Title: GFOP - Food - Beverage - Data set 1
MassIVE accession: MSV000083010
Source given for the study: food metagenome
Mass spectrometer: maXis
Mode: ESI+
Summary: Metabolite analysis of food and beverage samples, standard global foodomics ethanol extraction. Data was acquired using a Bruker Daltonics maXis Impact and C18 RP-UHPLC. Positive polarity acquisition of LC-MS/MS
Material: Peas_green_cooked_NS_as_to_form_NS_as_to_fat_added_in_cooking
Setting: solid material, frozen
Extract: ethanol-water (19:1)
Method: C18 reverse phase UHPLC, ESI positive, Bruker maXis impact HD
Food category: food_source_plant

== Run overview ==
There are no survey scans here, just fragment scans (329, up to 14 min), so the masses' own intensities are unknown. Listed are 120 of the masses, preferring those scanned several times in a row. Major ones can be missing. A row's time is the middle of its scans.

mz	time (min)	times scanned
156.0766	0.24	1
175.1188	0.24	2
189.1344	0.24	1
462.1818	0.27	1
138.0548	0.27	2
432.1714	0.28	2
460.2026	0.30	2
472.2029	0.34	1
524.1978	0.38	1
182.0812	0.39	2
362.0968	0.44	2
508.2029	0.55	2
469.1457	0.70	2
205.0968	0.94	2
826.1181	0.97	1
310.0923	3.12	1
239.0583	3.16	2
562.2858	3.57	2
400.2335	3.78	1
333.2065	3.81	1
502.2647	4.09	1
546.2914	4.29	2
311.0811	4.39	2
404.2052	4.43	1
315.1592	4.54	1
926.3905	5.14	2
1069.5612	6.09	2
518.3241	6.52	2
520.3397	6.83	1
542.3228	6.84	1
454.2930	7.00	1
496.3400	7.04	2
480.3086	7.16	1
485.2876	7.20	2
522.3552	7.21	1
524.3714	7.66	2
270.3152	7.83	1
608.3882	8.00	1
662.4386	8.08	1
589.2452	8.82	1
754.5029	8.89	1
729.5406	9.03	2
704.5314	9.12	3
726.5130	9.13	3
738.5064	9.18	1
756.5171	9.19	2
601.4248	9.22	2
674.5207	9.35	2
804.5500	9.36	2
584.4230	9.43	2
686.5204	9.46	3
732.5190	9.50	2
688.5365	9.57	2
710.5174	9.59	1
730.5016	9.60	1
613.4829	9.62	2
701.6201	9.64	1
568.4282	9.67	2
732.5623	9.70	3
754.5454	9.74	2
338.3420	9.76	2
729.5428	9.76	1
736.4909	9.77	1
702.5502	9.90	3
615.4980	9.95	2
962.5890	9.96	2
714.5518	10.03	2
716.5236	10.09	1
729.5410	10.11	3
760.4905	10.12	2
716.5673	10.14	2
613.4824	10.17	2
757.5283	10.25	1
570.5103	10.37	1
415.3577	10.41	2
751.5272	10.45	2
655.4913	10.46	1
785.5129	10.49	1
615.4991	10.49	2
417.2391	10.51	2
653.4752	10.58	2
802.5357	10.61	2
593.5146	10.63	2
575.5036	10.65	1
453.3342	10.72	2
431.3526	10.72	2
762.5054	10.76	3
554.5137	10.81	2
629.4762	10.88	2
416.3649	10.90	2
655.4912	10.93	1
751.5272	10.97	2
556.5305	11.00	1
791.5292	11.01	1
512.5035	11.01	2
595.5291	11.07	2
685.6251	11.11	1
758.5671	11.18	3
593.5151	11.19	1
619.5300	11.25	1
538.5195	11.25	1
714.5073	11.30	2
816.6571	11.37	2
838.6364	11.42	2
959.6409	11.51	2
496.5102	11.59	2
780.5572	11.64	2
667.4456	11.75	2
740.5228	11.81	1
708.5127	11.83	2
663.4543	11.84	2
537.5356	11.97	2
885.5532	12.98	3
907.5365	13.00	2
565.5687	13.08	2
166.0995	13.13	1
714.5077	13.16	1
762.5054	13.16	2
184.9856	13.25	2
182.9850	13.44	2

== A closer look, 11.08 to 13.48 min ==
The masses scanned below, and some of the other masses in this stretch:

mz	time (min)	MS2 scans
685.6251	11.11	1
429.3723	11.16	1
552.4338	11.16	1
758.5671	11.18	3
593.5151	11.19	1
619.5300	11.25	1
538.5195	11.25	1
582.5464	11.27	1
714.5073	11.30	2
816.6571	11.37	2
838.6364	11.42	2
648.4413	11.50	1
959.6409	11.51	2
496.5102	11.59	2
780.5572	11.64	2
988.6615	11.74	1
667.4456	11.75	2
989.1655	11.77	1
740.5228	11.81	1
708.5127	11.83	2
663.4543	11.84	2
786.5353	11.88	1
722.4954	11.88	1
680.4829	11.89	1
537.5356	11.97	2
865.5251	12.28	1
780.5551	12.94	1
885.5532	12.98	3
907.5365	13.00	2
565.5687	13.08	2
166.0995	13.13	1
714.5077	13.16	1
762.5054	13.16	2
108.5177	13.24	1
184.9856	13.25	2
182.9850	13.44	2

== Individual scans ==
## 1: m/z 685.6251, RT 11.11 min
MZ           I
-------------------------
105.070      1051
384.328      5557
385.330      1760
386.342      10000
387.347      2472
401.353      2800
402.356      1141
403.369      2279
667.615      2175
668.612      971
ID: Precursor loses H2O to 667.615. Fragments: 401.353 C26H45N2O+, 386.342 C26H44NO+, 384.328 C26H42NO+. Best ion formula, uncertain: C44H81N2O3+.
Structure candidates for C44H80N2O3 [M+H]+, most likely first:
- CCCCCCCCCCCCCCCCCC(=O)NCc1cccc(CNC(=O)CCCCCCCCCCC(O)CCCCCC)c1: 26%
- other: 74%

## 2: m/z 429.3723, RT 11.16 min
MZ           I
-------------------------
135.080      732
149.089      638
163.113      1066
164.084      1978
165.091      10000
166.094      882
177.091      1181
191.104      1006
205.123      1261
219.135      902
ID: Composition C29H49O2+; not identified further. This scan alone may not settle the call.

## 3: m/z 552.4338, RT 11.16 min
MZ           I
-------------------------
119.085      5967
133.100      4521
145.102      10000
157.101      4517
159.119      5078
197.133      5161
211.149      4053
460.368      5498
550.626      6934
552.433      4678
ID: Small ions: 157.101 C12H13+. No confident formula. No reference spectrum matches.

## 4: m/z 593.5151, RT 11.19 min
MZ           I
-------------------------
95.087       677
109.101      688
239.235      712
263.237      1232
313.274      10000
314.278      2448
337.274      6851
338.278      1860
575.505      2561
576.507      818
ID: Precursor loses H2O to 575.505. Assigned product ions: 575.505 C37H67O4+, 337.274 C21H37O3+, 313.274 C19H37O3+. Best ion formula, uncertain: C37H69O5+.

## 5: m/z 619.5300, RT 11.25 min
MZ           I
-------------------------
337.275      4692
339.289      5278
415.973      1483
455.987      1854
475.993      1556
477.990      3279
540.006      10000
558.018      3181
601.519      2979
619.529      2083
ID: Precursor loses H2O to 601.519. Assigned ions: 601.519 C39H69O4+, 339.289 C21H39O3+. Best ion formula, uncertain: C39H71O5+. Much of the strong signal is not assigned to this ion.

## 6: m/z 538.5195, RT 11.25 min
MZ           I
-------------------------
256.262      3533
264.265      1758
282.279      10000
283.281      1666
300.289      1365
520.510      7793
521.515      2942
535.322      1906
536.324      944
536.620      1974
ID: Precursor loses H2O to 520.510. Fragments: 520.510 C34H66NO2+, 282.279 C18H36NO+. A weak lead: Cer 34:1;O2, C34H67NO3, [M+H]+.

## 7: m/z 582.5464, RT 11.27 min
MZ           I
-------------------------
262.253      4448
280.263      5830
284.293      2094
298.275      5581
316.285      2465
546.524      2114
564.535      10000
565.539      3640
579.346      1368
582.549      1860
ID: Assigned product ions: 564.535 C36H70NO3+, 280.263 C18H34NO+. C36H72NO4+; most likely C36H71NO4 as [M+H]+. No structure assigned. Likely class: Sphingolipids.

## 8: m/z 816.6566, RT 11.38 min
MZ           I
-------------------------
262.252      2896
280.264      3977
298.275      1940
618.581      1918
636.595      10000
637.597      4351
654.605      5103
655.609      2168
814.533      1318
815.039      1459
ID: Precursor loses C6H10O5 to 654.605, C6H12O6 to 636.595. Fragment formulas: 654.605 C40H80NO5+, 636.595 C40H78NO4+, 618.581 C40H76NO3+, 298.275 C18H36NO2+, 280.264 C18H34NO+. A weak lead: HexCer 40:1;O4, C46H89NO10, [M+H]+.

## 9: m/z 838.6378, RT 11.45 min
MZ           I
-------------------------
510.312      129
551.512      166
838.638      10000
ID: Appears at about the same time as scan 8, and the two masses fit one molecule, C46H89NO10, as [M+H]+ there and [M+Na]+ here. The ion is then C46H89NNaO10+.

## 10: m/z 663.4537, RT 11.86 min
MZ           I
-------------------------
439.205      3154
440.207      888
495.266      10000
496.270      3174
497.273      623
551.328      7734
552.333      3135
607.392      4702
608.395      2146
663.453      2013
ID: Neutral losses: C4H8 (butene) to 607.392. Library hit: Tris(2,4-di-tert-butylphenyl)phosphate; C42H63O4P; [M+H]+; O(c1ccc(C(C)(C)C)cc1C(C)(C)C)P(=O)(Oc1ccc(C(C)(C)C)cc1C(C)(C)C)Oc1ccc(C(C)(C)C)cc1C(C)(C)C.

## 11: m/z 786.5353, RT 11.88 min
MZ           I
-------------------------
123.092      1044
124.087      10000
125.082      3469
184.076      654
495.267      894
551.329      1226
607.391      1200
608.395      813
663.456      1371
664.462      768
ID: Small ions: 125.082 C5H9N4+, 124.087 C6H10N3+, 123.092 C7H11N2+. No confident formula. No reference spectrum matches.

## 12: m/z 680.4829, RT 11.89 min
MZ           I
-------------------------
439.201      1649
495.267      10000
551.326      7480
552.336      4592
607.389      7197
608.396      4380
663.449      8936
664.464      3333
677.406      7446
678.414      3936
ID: Comes out with scan 10, and the two masses fit one molecule, C42H63O4P, as [M+H]+ there and [M+NH4]+ here. Assigned ions: 607.389 C38H56O4P+, 495.267 C30H40O4P+. [M+NH4]+ of C42H63O4P, probably Tris(2,4-di-tert-butylphenyl)phosphate, CC(C)(C)c1ccc(OP(=O)(Oc2ccc(C(C)(C)C)cc2C(C)(C)C)Oc2ccc(C(C)(C)C)cc2C(C)(C)C)c(C(C)(C)C)c1.

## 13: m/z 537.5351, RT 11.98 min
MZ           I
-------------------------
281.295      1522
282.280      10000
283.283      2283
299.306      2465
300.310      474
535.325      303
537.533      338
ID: Assigned ions: 299.306 C18H39N2O+, 282.280 C18H36NO+, 281.295 C18H37N2+. Tentatively N-[2-(hexadecanoylamino)ethyl]hexadecanamide, CCCCCCCCCCCCCCCC(=O)NCCNC(=O)CCCCCCCCCCCCCCC or a related isomer (C34H68N2O2, [M+H]+).

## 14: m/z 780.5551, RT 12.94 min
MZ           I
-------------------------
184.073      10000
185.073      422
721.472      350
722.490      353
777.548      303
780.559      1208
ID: PC 36:5, C44H78NO8P, [M+H]+; phosphatidylcholine by its class-specific fragments. Only the total of carbons and double bonds is known.

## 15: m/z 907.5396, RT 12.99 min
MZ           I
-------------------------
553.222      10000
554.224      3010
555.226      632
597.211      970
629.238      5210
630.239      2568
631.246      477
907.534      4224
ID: Best ion formula, uncertain: C55H72N4NaO6+.
Structure candidates for C55H72N4O6 [M+Na]+, most likely first:
- Pheophytin-b, C=Cc1c(C)c2cc3nc(c4c5[nH]c(cc6nc(cc1[nH]2)C(C=O)=C6CC)c(C)c5C(=O)C4C(=O)OC)C(CCC(=O)OCC=C(C)CCCC(C)CCCC(C)CCCC(C)C)C3C: 13%
- other: 87%

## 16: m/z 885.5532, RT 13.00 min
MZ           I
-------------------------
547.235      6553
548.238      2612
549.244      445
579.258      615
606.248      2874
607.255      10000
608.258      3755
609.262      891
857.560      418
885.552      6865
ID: C55H73N4O6+; most likely C55H72N4O6 as [M+H]+. No structure assigned.

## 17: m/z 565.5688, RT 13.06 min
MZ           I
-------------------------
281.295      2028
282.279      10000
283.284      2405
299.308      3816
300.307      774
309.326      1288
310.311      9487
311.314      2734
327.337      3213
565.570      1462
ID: Tentatively N-[2-(hexadecanoylamino)ethyl]octadecanamide, CCCCCCCCCCCCCCCCCC(=O)NCCNC(=O)CCCCCCCCCCCCCCC or a related isomer (C36H72N2O2, [M+H]+).

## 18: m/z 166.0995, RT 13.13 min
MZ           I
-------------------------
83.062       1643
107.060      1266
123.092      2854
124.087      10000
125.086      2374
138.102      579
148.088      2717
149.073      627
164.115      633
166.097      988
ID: Precursor loses H2O to 148.088. Small ions: 123.092 C7H11N2+, 107.060 C6H7N2+. No confident formula. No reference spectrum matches.

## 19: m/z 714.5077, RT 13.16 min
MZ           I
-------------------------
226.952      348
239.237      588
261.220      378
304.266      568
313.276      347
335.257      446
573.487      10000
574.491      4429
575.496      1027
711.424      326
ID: Fragments: 573.487 C37H65O4+, 239.237 C16H31O+. [M+H]+ of PE 34:3, C39H72NO8P (rule-based lipid annotation).

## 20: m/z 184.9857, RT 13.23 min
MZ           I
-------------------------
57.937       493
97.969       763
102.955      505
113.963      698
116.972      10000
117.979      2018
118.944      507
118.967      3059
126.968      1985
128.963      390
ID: Reads as inorganic or metal-containing ion.

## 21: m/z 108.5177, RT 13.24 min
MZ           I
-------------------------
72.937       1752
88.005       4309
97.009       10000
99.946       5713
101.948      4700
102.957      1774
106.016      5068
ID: Reads as inorganic or metal-containing ion. This scan alone may not settle the call.

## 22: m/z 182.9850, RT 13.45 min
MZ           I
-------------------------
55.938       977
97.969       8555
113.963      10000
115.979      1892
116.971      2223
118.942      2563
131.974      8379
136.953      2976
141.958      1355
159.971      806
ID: Reads as inorganic or metal-containing ion.

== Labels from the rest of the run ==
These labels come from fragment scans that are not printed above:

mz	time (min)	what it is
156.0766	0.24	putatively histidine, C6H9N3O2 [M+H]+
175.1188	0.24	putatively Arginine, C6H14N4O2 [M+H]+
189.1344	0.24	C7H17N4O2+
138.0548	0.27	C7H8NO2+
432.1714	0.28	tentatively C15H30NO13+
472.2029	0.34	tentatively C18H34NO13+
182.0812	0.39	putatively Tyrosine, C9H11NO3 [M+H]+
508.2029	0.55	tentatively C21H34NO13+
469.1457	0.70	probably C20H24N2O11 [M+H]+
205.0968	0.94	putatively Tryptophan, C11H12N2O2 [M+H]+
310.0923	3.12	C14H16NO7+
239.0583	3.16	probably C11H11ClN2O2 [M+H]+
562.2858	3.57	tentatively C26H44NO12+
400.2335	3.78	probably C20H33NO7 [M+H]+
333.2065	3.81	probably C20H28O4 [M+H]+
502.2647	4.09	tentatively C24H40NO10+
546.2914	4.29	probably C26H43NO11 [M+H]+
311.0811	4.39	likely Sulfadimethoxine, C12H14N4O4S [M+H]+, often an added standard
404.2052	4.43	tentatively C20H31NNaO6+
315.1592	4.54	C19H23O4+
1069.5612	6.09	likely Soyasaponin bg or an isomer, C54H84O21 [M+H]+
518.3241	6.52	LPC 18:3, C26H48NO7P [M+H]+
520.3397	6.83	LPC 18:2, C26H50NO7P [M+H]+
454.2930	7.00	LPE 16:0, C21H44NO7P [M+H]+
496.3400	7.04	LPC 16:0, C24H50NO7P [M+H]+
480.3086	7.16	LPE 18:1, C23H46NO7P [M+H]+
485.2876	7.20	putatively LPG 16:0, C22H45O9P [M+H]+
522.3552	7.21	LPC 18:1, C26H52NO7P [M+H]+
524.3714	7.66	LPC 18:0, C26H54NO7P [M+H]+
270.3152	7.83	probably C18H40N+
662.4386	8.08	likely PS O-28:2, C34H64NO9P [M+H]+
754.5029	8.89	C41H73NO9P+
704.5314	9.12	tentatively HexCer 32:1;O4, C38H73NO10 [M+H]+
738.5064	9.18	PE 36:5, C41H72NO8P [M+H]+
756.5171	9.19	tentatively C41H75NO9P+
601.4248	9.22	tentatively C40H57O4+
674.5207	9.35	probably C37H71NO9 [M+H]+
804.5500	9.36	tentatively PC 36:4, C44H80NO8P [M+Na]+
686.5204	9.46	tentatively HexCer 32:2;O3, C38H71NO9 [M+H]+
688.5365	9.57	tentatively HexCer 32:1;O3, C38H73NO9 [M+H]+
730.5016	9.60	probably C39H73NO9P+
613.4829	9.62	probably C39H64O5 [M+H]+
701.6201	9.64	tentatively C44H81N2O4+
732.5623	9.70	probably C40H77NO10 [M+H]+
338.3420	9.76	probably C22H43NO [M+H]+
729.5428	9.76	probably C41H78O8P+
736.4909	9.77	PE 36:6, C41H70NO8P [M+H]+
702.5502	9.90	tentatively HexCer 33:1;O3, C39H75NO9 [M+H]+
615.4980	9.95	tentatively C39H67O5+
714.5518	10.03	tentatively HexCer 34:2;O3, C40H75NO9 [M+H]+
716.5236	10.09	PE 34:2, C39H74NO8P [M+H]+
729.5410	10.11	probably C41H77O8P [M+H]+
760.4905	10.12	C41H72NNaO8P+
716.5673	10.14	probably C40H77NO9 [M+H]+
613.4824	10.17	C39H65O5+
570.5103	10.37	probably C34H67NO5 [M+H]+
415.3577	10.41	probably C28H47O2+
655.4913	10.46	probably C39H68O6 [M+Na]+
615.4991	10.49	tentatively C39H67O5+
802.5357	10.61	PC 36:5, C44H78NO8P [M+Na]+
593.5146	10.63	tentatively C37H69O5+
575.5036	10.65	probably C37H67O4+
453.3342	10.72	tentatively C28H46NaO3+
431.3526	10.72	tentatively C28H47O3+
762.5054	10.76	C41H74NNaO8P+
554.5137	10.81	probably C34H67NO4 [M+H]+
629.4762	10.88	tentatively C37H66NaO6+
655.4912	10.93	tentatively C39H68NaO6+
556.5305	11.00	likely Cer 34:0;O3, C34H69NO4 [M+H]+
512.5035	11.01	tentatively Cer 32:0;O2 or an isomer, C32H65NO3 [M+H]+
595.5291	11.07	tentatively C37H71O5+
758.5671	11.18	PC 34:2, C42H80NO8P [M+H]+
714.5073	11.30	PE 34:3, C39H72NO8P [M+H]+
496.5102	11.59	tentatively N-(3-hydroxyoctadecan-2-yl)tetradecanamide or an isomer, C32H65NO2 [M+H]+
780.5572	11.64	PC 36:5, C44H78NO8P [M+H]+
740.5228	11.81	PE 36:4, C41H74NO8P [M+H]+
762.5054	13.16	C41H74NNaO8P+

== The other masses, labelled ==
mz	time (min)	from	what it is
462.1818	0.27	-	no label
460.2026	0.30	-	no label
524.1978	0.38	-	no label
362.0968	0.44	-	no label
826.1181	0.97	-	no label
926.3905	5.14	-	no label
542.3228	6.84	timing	probably [M+Na]+ of the molecule that gives 520.3397 (LPC 18:2)
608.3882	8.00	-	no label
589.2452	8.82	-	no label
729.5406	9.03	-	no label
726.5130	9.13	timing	probably [M+Na]+ of the molecule that gives 704.5314 (tentatively HexCer 32:1;O4)
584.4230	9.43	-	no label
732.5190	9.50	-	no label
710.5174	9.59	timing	probably [M+Na]+ of the molecule that gives 688.5365 (tentatively HexCer 32:1;O3)
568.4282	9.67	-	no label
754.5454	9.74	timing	probably [M+Na]+ of the molecule that gives 732.5623 (C40H77NO10)
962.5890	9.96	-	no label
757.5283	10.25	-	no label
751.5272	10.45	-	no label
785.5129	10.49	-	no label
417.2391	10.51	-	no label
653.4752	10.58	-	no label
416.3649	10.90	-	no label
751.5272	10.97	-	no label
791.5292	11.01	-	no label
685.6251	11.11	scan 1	tentatively C44H81N2O3+
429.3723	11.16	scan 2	probably C29H49O2+
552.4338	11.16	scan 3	no label
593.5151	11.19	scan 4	tentatively C37H69O5+
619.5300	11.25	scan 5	tentatively C39H71O5+ (the spectrum may be mixed)
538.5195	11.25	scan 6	tentatively Cer 34:1;O2, C34H67NO3 [M+H]+
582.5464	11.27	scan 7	probably C36H71NO4 [M+H]+
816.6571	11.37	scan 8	tentatively HexCer 40:1;O4, C46H89NO10 [M+H]+
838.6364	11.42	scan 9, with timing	probably [M+Na]+ of the molecule that gives 816.6571 (tentatively HexCer 40:1;O4)
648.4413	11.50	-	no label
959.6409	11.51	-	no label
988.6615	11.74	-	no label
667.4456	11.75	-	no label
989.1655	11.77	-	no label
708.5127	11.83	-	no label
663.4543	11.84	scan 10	putatively Tris(2,4-di-tert-butylphenyl)phosphate, C42H63O4P [M+H]+, usually a lab contaminant
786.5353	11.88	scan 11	no label
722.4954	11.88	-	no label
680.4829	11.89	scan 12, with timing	probably [M+NH4]+ of the molecule that gives 663.4543 (putatively Tris(2,4-di-tert-butylphenyl)phosphate), usually a lab contaminant
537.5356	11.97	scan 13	tentatively N-[2-(hexadecanoylamino)ethyl]hexadecanamide or an isomer, C34H68N2O2 [M+H]+, usually a lab contaminant
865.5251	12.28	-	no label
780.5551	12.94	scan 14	PC 36:5, C44H78NO8P [M+H]+
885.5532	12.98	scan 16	probably C55H72N4O6 [M+H]+
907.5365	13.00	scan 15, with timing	probably [M+Na]+ of the molecule that gives 885.5532 (C55H72N4O6)
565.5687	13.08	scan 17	tentatively N-[2-(hexadecanoylamino)ethyl]octadecanamide or an isomer, C36H72N2O2 [M+H]+, usually a lab contaminant
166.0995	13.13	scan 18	no label
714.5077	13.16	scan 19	PE 34:3, C39H72NO8P [M+H]+
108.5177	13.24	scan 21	probably an inorganic or metal-containing ion
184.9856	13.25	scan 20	probably an inorganic or metal-containing ion
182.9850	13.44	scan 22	probably an inorganic or metal-containing ion

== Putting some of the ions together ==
- At 6.83 min, 2 masses probably come from one molecule, LPC 18:2 (C26H50NO7P): 520.3397 [M+H]+ and 542.3228 [M+Na]+.
- At 9.12 min, 2 masses probably come from one molecule, tentatively HexCer 32:1;O4 (C38H73NO10): 704.5314 [M+H]+ and 726.5130 [M+Na]+.
- At 9.57 min, 2 masses probably come from one molecule, tentatively HexCer 32:1;O3 (C38H73NO9): 688.5365 [M+H]+ and 710.5174 [M+Na]+.
- At 9.70 min, 2 masses probably come from one molecule, C40H77NO10: 732.5623 [M+H]+ and 754.5454 [M+Na]+.
- At 11.37 min, 2 masses probably come from one molecule, tentatively HexCer 40:1;O4 (C46H89NO10): 816.6571 [M+H]+ and 838.6364 [M+Na]+.
- At 11.84 min, 2 masses probably come from one molecule, putatively Tris(2,4-di-tert-butylphenyl)phosphate (C42H63O4P), usually a lab contaminant: 663.4543 [M+H]+ and 680.4829 [M+NH4]+.
- At 12.98 min, 2 masses probably come from one molecule, C55H72N4O6: 885.5532 [M+H]+ and 907.5365 [M+Na]+.